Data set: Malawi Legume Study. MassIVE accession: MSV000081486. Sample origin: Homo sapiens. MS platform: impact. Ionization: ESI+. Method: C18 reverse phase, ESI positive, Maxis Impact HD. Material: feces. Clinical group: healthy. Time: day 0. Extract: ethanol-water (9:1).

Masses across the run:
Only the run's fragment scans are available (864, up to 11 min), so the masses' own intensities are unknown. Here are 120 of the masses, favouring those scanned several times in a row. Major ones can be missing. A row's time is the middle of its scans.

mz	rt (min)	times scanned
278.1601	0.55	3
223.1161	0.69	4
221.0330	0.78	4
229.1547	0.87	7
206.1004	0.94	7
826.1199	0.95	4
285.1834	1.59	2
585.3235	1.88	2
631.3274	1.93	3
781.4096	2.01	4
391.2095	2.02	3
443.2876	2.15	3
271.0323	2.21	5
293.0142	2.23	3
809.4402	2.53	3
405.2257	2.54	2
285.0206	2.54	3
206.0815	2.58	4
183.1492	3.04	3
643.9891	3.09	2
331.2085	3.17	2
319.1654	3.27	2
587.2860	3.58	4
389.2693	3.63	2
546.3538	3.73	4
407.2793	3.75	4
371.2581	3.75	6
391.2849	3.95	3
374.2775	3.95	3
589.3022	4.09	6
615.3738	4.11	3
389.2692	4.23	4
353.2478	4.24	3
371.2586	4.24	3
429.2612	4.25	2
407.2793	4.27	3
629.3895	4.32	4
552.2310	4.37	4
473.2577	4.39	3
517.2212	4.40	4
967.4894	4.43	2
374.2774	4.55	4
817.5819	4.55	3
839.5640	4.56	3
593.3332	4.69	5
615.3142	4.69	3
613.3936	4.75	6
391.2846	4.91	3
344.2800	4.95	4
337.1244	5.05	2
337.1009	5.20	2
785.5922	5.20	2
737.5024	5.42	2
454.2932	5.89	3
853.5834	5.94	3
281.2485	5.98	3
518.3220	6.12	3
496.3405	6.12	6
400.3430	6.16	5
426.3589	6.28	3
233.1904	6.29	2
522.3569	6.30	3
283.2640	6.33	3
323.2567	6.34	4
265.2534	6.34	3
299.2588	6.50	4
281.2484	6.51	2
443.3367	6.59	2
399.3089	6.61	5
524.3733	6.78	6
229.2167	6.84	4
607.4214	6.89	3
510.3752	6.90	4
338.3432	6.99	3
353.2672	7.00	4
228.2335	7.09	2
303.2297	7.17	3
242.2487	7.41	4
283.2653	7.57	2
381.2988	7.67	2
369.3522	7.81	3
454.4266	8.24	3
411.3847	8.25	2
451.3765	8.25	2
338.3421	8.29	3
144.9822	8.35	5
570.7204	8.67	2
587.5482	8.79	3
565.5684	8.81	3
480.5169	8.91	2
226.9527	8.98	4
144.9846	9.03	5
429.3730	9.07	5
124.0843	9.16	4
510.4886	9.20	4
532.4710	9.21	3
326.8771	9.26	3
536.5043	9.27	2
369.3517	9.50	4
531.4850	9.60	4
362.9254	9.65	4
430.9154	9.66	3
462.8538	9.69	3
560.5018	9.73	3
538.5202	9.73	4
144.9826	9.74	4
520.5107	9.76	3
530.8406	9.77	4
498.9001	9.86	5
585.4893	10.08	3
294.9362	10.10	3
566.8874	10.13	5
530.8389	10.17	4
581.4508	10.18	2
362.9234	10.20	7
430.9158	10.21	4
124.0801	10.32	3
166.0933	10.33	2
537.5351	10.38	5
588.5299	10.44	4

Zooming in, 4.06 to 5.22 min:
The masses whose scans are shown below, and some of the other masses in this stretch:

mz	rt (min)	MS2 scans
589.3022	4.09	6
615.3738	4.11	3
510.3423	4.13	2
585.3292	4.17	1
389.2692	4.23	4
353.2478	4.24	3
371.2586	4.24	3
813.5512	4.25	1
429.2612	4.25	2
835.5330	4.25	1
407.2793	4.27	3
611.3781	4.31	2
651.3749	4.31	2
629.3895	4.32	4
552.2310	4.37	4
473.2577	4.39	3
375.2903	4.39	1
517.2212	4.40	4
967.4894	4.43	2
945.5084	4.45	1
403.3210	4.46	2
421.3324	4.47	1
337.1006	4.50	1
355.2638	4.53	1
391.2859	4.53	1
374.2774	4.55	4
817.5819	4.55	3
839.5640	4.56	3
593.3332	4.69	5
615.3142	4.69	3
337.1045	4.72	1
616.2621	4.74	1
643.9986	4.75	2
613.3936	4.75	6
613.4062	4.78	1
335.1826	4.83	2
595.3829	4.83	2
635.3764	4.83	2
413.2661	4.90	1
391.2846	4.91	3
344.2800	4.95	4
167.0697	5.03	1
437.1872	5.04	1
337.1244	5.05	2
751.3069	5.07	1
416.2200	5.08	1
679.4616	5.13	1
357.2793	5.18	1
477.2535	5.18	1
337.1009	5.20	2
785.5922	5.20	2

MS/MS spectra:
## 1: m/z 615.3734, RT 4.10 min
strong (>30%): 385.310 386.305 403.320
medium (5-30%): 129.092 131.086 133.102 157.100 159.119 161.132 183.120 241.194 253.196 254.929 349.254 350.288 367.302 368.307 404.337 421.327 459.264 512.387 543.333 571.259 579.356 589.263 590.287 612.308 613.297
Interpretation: Likely formula C32H54O11 ([M+H]+, ion C32H55O11+). Confidence 0.83. Likely class: Steroids and steroid derivatives.
Possible structures for C32H54O11 [M+H]+ (probability):
  CC(O)C(O)CCC(C)C1CCC2C3C(O)CC4CC(OC5OC(C(=O)O)C(O)C(O)C5O)CCC4(C)C3CC(O)C12C (in silico), p=0.08
  CC(CCC(CCO)OC1OC(C(=O)O)C(O)C(O)C1O)C1CCC2C3C(O)CC4CC(O)CCC4(C)C3CC(O)C12C (in silico), p=0.04
  CC(CCC(O)CCO)C1CCC2C3C(O)CC4CC(OC5OC(C(=O)O)C(O)C(O)C5O)CCC4(C)C3CC(O)C12C (in silico), p=0.03
  something else, p=0.85
Fragment ions:
  m/z 579.356 C32H51O9+
  m/z 543.333 C32H47O7+
  m/z 403.320 C26H43O3+
  m/z 385.310 C26H41O2+
  m/z 253.196 C19H25+
  m/z 241.194 C18H25+
  m/z 161.132 C12H17+
  m/z 133.102 C10H13+
  m/z 131.086 C10H11+
  m/z 129.092 C7H13O2+

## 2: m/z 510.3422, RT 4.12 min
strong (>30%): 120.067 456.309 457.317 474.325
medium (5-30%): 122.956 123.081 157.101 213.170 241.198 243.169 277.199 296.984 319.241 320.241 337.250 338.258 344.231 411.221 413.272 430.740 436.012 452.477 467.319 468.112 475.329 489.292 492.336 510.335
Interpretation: The ion is C28H48NO7+. A better scan would help confirm this.

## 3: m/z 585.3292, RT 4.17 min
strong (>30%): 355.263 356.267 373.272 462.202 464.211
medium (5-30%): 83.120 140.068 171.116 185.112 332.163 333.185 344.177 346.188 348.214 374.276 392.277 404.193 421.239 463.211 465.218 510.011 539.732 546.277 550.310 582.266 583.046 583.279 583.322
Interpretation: Likely formula C30H48O11 ([M+H]+, ion C30H49O11+). Much of the strong signal is not assigned to this ion.

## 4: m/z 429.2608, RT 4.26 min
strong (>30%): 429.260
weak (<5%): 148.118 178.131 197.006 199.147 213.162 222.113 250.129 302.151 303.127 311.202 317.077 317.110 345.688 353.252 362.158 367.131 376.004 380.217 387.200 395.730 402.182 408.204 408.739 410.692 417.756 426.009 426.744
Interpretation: Tentative composition C24H38NaO5+. A better scan would help confirm this.

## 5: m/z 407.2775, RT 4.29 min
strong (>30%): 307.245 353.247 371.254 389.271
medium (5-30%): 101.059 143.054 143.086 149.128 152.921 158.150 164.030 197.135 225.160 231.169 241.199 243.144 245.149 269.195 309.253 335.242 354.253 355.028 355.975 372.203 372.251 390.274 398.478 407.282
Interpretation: Tentative composition C24H39O5+.

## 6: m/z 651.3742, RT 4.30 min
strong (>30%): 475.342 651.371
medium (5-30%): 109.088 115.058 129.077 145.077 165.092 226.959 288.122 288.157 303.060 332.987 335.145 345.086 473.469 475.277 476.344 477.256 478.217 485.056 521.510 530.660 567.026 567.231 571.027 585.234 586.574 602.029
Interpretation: Tentative composition C33H56NaO11+. A better scan would help confirm this.

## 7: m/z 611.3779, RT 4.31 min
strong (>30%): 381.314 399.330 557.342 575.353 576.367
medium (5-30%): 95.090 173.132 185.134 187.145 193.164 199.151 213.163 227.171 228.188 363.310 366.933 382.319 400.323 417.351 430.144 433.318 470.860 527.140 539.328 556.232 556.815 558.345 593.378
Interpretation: The ion is C33H55O10+. A better scan would help confirm this.

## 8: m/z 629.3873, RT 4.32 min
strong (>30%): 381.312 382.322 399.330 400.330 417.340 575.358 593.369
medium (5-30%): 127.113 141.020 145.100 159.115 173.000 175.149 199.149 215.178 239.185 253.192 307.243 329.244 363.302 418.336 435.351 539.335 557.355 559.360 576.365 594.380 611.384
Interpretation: Likely formula C33H56O11 ([M+H]+, ion C33H57O11+).

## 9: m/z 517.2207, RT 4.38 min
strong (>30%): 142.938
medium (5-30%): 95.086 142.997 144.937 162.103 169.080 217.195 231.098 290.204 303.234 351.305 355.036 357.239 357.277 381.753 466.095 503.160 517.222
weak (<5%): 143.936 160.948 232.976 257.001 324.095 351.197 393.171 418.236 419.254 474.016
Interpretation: By mass alone: 142.997 C5H3O5+, 95.086 C7H11+.

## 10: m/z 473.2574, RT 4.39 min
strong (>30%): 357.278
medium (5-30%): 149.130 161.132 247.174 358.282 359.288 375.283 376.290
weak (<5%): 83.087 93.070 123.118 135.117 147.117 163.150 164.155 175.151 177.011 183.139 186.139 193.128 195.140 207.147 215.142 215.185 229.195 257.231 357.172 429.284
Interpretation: The ion is C24H41O7S+. A better scan would help confirm this. Much of the strong signal is not assigned to this ion.

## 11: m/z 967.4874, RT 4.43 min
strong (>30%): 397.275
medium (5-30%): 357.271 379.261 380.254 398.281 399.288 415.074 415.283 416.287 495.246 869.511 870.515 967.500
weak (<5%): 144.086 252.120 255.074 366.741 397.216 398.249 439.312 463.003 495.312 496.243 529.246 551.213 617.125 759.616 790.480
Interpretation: Tentative composition C48H80NaO14S2+. Confidence 0.85.
Fragment ions:
  m/z 967.500 C48H80NaO14S2+ precursor
  m/z 439.312 C22H47O6S+

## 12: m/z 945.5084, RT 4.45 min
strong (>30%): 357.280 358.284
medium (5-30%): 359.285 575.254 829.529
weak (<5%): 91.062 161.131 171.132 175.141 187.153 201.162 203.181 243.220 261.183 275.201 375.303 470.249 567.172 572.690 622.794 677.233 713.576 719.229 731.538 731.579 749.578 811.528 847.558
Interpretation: Tentative composition C48H81O14S2+. A better scan would help confirm this. Confidence 0.89.
Fragment ions:
  m/z 847.558 C48H79O12+
  m/z 261.183 C17H25O2+
  m/z 203.181 C15H23+

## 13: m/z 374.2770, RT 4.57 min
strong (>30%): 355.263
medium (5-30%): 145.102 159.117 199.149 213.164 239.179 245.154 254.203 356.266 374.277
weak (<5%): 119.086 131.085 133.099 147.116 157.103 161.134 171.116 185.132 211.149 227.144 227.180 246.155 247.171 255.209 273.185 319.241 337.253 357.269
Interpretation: By mass alone: 159.117 C12H15+, 145.102 C11H13+.

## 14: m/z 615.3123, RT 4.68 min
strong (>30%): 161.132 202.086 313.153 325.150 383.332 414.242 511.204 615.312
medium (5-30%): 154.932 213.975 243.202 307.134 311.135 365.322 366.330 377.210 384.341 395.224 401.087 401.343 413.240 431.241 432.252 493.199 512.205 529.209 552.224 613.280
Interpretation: Tentative composition C33H44N4NaO6+. A better scan would help confirm this. Confidence 0.74.
Possible structures for C33H44N4O6 [M+Na]+ (probability):
  Urobilinogen, CCC1=C(C)C(Cc2[nH]c(Cc3[nH]c(CC4NC(=O)C(C)=C4CC)c(C)c3CCC(=O)O)c(CCC(=O)O)c2C)NC1=O, p=0.29
  something else, p=0.71
Fragment ions:
  m/z 615.312 C33H44N4NaO6+ precursor
  m/z 529.209 C27H30N4NaO6+
  m/z 512.205 C29H31NNaO6+
  m/z 401.087 C19H14N4NaO5+
  m/z 365.322 C27H41+
  m/z 307.134 C20H19O3+
  m/z 202.086 C12H12NO2+
  m/z 161.132 C12H17+

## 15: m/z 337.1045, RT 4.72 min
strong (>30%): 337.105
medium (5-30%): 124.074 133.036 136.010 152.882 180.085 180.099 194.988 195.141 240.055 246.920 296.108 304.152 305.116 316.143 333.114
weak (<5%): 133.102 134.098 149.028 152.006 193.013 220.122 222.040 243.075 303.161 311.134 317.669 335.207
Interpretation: The ion is C18H18NaO5+. Another ion of the same compound would help confirm this.

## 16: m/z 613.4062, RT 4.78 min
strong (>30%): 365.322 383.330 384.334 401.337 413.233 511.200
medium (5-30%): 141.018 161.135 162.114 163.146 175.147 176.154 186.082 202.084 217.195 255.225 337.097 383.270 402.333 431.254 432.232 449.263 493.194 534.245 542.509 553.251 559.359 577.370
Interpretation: Tentative composition C37H57O7+. A better scan would help confirm this. Much of the strong signal is not assigned to this ion.

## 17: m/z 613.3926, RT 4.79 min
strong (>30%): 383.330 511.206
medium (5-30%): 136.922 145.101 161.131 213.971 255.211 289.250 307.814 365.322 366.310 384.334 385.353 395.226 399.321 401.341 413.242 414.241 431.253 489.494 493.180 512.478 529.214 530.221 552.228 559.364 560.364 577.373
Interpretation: Tentative composition C33H57O10+. Confidence 0.53. Likely class: Steroids and steroid derivatives.
Fragment ions:
  m/z 577.373 C33H53O8+
  m/z 559.364 C33H51O7+
  m/z 413.242 C18H37O10+
  m/z 401.341 C27H45O2+
  m/z 395.226 C18H35O9+
  m/z 383.330 C27H43O+
  m/z 255.211 C19H27+
  m/z 145.101 C11H13+

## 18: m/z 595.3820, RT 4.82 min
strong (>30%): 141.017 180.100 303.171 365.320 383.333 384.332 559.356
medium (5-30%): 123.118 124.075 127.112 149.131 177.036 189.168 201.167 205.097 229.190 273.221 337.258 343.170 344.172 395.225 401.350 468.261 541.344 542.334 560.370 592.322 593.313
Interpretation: The ion is C33H55O9+. A better scan would help confirm this.

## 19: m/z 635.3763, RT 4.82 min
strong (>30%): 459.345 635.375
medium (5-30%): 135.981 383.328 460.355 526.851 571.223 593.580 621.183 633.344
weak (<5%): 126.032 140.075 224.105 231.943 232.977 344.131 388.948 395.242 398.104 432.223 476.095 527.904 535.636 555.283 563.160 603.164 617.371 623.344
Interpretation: Tentative composition C33H56NaO10+. Confidence 0.69. Likely class: Steroids and steroid derivatives.
Fragment ions:
  m/z 635.375 C33H56NaO10+ precursor
  m/z 617.371 C33H54NaO9+
  m/z 459.345 C27H48NaO4+
  m/z 383.328 C25H44NaO+

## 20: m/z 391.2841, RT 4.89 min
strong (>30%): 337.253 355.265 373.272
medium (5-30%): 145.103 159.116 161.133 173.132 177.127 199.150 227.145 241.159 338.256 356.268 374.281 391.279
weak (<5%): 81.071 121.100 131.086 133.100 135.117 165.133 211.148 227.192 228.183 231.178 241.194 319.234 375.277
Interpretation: Tentative: 3a,7k-chenodeoxy-cholic-acid (C24H38O4, [M+H]+), CC(CCC(=O)O)C1CCC2C3C(=O)CC4CC(O)CCC4(C)C3CCC12C, or a close isomer. (Lipids and lipid-like molecules > Steroids and steroid derivatives).
Fragment ions:
  m/z 373.272 C24H37O3+
  m/z 355.265 C24H35O2+
  m/z 337.253 C24H33O+
  m/z 241.194 C18H25+
  m/z 173.132 C13H17+
  m/z 159.116 C12H15+

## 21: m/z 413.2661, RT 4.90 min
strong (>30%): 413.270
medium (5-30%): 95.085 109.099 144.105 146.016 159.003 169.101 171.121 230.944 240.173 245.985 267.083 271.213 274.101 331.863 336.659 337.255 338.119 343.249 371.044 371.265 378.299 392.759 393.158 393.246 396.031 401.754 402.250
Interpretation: Elutes with scan 20, and the two masses fit one molecule, C24H38O4, as [M+H]+ there and [M+Na]+ here. That would make the ion C24H38NaO4+.

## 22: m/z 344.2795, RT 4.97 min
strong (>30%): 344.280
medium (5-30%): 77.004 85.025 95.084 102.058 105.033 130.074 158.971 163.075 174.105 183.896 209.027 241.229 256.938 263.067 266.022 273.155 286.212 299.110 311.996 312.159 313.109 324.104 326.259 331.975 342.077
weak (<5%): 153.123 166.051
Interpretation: Tentative composition C19H38NO4+.

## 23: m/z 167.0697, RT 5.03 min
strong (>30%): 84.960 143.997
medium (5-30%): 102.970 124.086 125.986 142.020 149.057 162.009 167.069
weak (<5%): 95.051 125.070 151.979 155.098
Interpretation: Tentative composition C9H11O3+. Much of the strong signal is not assigned to this ion.

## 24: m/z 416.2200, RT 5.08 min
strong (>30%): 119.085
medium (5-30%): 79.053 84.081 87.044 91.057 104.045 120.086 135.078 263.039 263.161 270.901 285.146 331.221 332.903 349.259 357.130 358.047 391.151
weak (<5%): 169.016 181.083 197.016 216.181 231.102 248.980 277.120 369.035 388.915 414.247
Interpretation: By mass alone: 87.044 C4H7O2+, 84.081 C5H10N+.

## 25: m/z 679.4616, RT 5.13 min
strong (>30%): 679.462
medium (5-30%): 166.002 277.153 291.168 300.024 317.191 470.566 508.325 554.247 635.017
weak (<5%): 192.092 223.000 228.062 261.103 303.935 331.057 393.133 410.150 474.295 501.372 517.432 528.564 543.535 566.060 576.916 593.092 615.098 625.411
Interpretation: Tentative composition C33H68NaO12+. Another ion of the same compound would help confirm this.

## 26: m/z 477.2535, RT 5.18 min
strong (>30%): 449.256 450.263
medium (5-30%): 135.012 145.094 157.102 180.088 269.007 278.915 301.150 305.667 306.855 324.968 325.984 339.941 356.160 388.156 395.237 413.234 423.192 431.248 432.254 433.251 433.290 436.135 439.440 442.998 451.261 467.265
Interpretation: Mass differences fit CO to 449.256, CH2O2 to 431.248. By mass alone: 157.102 C12H13+.

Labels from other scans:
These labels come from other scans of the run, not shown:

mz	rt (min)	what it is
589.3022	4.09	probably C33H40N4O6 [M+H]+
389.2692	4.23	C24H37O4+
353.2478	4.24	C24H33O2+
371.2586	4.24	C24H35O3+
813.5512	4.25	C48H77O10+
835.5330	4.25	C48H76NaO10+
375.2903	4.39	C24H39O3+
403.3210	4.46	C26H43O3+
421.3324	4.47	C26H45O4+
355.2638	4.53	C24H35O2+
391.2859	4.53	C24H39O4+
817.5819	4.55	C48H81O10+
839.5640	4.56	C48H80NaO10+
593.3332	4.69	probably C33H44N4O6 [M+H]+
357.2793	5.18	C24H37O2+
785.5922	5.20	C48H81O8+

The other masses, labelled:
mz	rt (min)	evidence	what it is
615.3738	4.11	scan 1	probably C32H54O11 [M+H]+
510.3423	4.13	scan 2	probably C28H48NO7+
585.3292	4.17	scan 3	probably C30H48O11 [M+H]+ (the spectrum may be mixed)
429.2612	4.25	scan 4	tentatively C24H38NaO5+
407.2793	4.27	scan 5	tentatively C24H39O5+
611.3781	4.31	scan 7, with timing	probably [M+H-H2O]+ of the molecule that gives 629.3895 (C33H56O11)
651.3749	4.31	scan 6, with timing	probably [M+Na]+ of the molecule that gives 629.3895 (C33H56O11)
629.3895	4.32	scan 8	probably C33H56O11 [M+H]+
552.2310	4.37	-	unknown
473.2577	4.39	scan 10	probably C24H41O7S+ (the spectrum may be mixed)
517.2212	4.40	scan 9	unknown
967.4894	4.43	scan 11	tentatively C48H80NaO14S2+
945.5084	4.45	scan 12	tentatively C48H81O14S2+
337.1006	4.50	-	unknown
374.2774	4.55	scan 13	unknown
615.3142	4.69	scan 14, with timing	probably [M+Na]+ of the molecule that gives 593.3332 (C33H44N4O6)
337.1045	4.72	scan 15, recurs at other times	probably C18H18NaO5+ (perhaps background, or a peak's tail)
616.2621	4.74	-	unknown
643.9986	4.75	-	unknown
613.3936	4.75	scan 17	tentatively C33H57O10+
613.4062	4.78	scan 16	tentatively C37H57O7+ (the spectrum may be mixed)
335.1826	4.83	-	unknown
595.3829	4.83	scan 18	probably C33H55O9+
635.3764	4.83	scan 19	tentatively C33H56NaO10+
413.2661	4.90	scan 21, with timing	probably [M+Na]+ of the molecule that gives 391.2846 (tentatively 3a,7k-chenodeoxy-cholic-acid or an isomer)
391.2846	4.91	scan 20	tentatively 3a,7k-chenodeoxy-cholic-acid or an isomer, C24H38O4 [M+H]+
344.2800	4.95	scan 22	tentatively C19H38NO4+
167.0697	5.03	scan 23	tentatively C9H11O3+ (the spectrum may be mixed)
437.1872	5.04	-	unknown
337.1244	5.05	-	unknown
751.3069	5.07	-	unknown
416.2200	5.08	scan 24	unknown
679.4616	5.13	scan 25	tentatively C33H68NaO12+
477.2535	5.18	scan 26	unknown
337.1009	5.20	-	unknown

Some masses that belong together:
- At 4.32 min, 3 masses probably come from one molecule, C33H56O11: 629.3895 [M+H]+, 651.3749 [M+Na]+ and 611.3781 [M+H-H2O]+.
- At 4.69 min, 2 masses probably come from one molecule, C33H44N4O6: 593.3332 [M+H]+ and 615.3142 [M+Na]+.
- At 4.91 min, 2 masses probably come from one molecule, tentatively 3a,7k-chenodeoxy-cholic-acid or an isomer (C24H38O4): 391.2846 [M+H]+ and 413.2661 [M+Na]+.